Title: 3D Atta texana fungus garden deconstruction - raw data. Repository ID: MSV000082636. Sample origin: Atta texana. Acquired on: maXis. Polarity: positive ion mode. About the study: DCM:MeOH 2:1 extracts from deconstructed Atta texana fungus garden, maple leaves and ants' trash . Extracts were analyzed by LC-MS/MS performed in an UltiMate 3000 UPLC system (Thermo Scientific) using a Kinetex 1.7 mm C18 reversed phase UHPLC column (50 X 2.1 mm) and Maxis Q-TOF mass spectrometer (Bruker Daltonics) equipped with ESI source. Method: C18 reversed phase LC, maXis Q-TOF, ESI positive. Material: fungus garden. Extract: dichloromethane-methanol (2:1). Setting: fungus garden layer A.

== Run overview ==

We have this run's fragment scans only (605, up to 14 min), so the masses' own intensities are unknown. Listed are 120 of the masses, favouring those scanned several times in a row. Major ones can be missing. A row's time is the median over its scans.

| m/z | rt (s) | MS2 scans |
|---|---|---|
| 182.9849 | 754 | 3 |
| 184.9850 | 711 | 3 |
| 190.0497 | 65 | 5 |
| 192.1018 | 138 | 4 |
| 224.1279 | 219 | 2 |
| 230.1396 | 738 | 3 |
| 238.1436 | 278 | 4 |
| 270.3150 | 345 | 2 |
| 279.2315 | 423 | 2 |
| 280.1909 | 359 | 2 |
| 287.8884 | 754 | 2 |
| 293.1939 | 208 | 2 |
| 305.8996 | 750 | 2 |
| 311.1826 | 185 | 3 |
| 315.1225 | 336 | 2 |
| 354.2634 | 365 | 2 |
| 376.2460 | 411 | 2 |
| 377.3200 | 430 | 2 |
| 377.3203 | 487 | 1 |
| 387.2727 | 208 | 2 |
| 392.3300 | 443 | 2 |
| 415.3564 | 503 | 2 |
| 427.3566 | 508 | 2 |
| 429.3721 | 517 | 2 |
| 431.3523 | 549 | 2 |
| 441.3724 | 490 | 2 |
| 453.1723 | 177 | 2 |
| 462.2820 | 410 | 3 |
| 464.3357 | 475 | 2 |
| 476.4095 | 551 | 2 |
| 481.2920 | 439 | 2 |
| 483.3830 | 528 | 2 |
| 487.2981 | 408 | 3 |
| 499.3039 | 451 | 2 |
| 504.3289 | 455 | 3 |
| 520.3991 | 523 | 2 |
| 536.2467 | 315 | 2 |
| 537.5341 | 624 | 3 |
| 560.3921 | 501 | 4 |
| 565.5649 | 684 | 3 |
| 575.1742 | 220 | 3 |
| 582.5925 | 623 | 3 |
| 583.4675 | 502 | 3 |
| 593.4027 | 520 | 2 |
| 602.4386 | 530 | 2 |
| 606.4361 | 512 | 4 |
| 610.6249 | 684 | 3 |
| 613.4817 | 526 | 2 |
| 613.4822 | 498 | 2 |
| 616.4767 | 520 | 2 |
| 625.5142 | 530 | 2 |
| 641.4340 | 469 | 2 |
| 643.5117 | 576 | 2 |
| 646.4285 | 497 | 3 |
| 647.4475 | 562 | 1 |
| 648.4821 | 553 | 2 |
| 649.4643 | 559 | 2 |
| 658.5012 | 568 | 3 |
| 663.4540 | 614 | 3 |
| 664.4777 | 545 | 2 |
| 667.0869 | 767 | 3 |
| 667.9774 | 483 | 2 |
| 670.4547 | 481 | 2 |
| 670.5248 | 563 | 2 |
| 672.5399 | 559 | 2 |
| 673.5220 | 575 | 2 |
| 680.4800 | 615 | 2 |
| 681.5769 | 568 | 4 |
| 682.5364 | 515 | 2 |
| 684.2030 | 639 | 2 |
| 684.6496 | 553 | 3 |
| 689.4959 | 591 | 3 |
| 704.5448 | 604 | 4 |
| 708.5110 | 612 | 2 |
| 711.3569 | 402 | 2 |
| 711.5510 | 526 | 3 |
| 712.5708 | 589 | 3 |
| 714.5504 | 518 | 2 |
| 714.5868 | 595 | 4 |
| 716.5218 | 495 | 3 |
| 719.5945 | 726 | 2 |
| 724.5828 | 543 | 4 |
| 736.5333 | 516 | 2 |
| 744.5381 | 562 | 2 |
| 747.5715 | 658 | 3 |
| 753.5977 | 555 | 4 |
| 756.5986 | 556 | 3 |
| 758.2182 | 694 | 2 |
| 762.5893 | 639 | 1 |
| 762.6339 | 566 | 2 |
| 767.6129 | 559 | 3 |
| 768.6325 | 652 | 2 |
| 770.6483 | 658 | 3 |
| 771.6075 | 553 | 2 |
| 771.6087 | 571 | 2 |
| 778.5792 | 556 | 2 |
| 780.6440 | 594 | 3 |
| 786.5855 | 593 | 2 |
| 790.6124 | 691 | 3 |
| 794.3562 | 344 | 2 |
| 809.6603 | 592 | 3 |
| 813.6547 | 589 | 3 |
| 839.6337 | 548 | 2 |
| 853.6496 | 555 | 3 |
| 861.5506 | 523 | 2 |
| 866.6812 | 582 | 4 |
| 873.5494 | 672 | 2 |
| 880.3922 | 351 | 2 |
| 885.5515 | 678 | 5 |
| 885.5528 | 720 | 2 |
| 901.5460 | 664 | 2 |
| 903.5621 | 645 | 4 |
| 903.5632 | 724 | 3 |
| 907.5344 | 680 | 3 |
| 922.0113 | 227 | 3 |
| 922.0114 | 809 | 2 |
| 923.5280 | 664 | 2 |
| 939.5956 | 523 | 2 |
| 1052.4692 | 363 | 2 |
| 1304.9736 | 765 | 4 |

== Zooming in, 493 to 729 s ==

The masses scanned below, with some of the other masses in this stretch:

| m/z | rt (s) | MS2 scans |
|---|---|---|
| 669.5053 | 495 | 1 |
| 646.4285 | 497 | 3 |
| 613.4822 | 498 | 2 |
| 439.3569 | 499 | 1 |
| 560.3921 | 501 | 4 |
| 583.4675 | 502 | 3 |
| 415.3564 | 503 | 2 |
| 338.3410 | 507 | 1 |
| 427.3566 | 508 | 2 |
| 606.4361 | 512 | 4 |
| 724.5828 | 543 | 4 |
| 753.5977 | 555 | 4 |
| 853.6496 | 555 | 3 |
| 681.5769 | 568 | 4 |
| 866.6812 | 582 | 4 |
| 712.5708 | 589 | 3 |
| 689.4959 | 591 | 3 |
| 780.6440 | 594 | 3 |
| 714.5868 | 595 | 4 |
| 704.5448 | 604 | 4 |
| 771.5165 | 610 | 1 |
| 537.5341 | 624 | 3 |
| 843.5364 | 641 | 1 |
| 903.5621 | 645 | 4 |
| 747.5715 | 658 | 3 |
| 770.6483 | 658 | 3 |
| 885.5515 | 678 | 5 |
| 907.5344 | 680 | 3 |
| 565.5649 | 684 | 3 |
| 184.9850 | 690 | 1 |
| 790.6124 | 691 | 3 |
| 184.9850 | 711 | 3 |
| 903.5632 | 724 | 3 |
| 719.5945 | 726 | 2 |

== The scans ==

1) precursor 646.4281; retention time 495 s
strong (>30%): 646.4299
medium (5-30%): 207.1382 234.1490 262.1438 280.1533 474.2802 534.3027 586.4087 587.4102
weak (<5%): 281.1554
C35H61NNaO8+; most likely C35H61NO8 as [M+Na]+. No structure assigned. A better scan would help confirm this. (p = 0.71).
Peaks:
  207.1382: C13H19O2+
  234.1490: C14H20NO2+
  262.1438: C15H20NO3+
  280.1533: C15H22NO4+
  474.2802: C25H41NNaO6+ (C10H20O2 lost)
  534.3027: C27H45NNaO8+ (C8H16 lost)
  646.4299: C35H61NNaO8+ precursor

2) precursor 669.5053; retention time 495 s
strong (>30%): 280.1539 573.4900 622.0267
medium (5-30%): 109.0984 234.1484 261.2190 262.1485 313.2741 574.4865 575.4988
No confident match or formula.

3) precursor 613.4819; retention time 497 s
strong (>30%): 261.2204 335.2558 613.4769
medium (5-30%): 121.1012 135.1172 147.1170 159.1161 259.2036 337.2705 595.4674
Small ions: 159.1161 C12H15+, 147.1170 C11H15+, 135.1172 C10H15+, 121.1012 C9H13+.

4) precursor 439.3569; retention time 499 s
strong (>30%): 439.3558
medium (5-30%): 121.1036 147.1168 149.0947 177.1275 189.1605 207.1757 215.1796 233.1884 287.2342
The ion is C30H47O2+. A better scan would help confirm this.

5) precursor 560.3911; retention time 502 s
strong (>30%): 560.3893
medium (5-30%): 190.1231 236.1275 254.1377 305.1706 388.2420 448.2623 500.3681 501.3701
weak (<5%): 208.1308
C31H55NNaO6+; most likely C31H55NO6 as [M+Na]+. No structure assigned. (p = 0.83).
Peaks:
  190.1231: C12H16NO+
  208.1308: C10H19NNaO2+
  236.1275: C13H18NO3+
  254.1377: C13H20NO4+
  305.1706: C16H26NaO4+
  500.3681: C29H51NNaO4+ (C2H4O2 lost)
  560.3893: C31H55NNaO6+ precursor

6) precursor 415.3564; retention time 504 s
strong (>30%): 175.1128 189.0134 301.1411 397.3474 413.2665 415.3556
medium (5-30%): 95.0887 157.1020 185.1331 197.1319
Tentative composition C28H47O2+.

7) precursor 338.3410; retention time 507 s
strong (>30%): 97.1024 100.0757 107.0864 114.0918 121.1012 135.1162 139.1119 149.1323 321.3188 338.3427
Tentatively the lipid FA 22:1 amide (C22H43NO, [M+H]+). (p = 0.50).
Peaks:
  100.0757: C5H10NO+
  107.0864: C8H11+
  114.0918: C6H12NO+
  121.1012: C9H13+
  135.1162: C10H15+
  139.1119: C9H15O+ (C13H29N lost)
  149.1323: C11H17+
  338.3427: C22H44NO+ precursor

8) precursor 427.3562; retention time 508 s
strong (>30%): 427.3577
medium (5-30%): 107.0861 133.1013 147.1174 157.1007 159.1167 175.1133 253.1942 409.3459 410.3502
C29H47O2+; most likely C29H46O2 as [M+H]+. No structure assigned. (p = 0.78).
Peaks:
  107.0861: C8H11+
  133.1013: C10H13+
  147.1174: C11H15+
  157.1007: C12H13+
  159.1167: C12H15+
  253.1942: C19H25+ (C10H22O2 lost)
  409.3459: C29H45O+ (H2O lost)
  427.3577: C29H47O2+ precursor

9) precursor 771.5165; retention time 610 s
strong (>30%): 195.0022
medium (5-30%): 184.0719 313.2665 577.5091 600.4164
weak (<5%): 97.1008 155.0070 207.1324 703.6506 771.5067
Tentative composition C40H77NaO10P+.
Peaks:
  97.1008: C7H13+
  195.0022: C3H9NaO6P+
  771.5067: C40H77NaO10P+ precursor

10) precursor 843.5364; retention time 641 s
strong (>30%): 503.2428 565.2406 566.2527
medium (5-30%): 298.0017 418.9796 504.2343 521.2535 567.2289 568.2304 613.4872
Tentative composition C53H71N4O5+. (p = 0.54).
Peaks:
  503.2428: C32H31N4O2+
  504.2343: C28H32N4O5+•
  521.2535: C32H33N4O3+
  566.2527: C33H34N4O5+•

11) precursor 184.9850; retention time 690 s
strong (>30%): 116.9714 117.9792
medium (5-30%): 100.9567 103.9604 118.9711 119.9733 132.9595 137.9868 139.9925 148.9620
Reads as inorganic or metal-containing ion. (p = 0.80)

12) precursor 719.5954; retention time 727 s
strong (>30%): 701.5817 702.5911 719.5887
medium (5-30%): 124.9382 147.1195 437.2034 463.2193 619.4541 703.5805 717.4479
C46H80NaO4+; most likely C46H80O4 as [M+Na]+. No structure assigned. A better scan would help confirm this. (p = 0.74).
Peaks:
  701.5817: C46H78NaO3+ (H2O lost)
  702.5911: C46H79NaO3+•
  719.5887: C46H80NaO4+ precursor

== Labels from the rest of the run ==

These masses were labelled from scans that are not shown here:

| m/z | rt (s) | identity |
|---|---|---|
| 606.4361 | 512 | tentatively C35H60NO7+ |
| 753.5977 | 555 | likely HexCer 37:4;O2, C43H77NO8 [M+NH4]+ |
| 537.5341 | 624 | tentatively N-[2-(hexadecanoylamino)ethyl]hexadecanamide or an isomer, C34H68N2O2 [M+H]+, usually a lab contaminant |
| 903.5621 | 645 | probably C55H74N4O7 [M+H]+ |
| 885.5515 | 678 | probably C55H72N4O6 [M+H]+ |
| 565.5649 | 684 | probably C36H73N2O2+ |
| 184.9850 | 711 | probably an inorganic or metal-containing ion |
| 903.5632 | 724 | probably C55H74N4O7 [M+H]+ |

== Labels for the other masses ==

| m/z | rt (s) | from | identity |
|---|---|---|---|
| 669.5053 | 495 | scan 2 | unassigned |
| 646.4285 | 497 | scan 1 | probably C35H61NO8 [M+Na]+ |
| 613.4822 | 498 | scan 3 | unassigned |
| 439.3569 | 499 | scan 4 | probably C30H47O2+ |
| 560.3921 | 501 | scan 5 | probably C31H55NO6 [M+Na]+ |
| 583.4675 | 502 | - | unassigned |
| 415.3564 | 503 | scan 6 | tentatively C28H47O2+ |
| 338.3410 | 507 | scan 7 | tentatively FA 22:1 amide, C22H43NO [M+H]+, usually a lab contaminant |
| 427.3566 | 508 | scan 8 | probably C29H46O2 [M+H]+ |
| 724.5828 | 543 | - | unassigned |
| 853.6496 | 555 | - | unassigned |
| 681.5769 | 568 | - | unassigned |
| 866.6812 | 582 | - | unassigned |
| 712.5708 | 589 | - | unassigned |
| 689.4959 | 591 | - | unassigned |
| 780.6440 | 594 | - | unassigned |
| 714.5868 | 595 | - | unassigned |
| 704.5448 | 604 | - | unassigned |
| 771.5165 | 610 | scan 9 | tentatively C40H77NaO10P+ |
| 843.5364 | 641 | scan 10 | tentatively C53H71N4O5+ |
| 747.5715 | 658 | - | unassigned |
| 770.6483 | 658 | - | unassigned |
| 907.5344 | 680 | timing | probably [M+Na]+ of the molecule that gives 885.5515 (C55H72N4O6) |
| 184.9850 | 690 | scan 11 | probably an inorganic or metal-containing ion |
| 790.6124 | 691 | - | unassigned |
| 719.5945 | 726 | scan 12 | probably C46H80O4 [M+Na]+ |

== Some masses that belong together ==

- At 678 s, 2 masses probably come from one molecule, C55H72N4O6: 885.5515 [M+H]+ and 907.5344 [M+Na]+.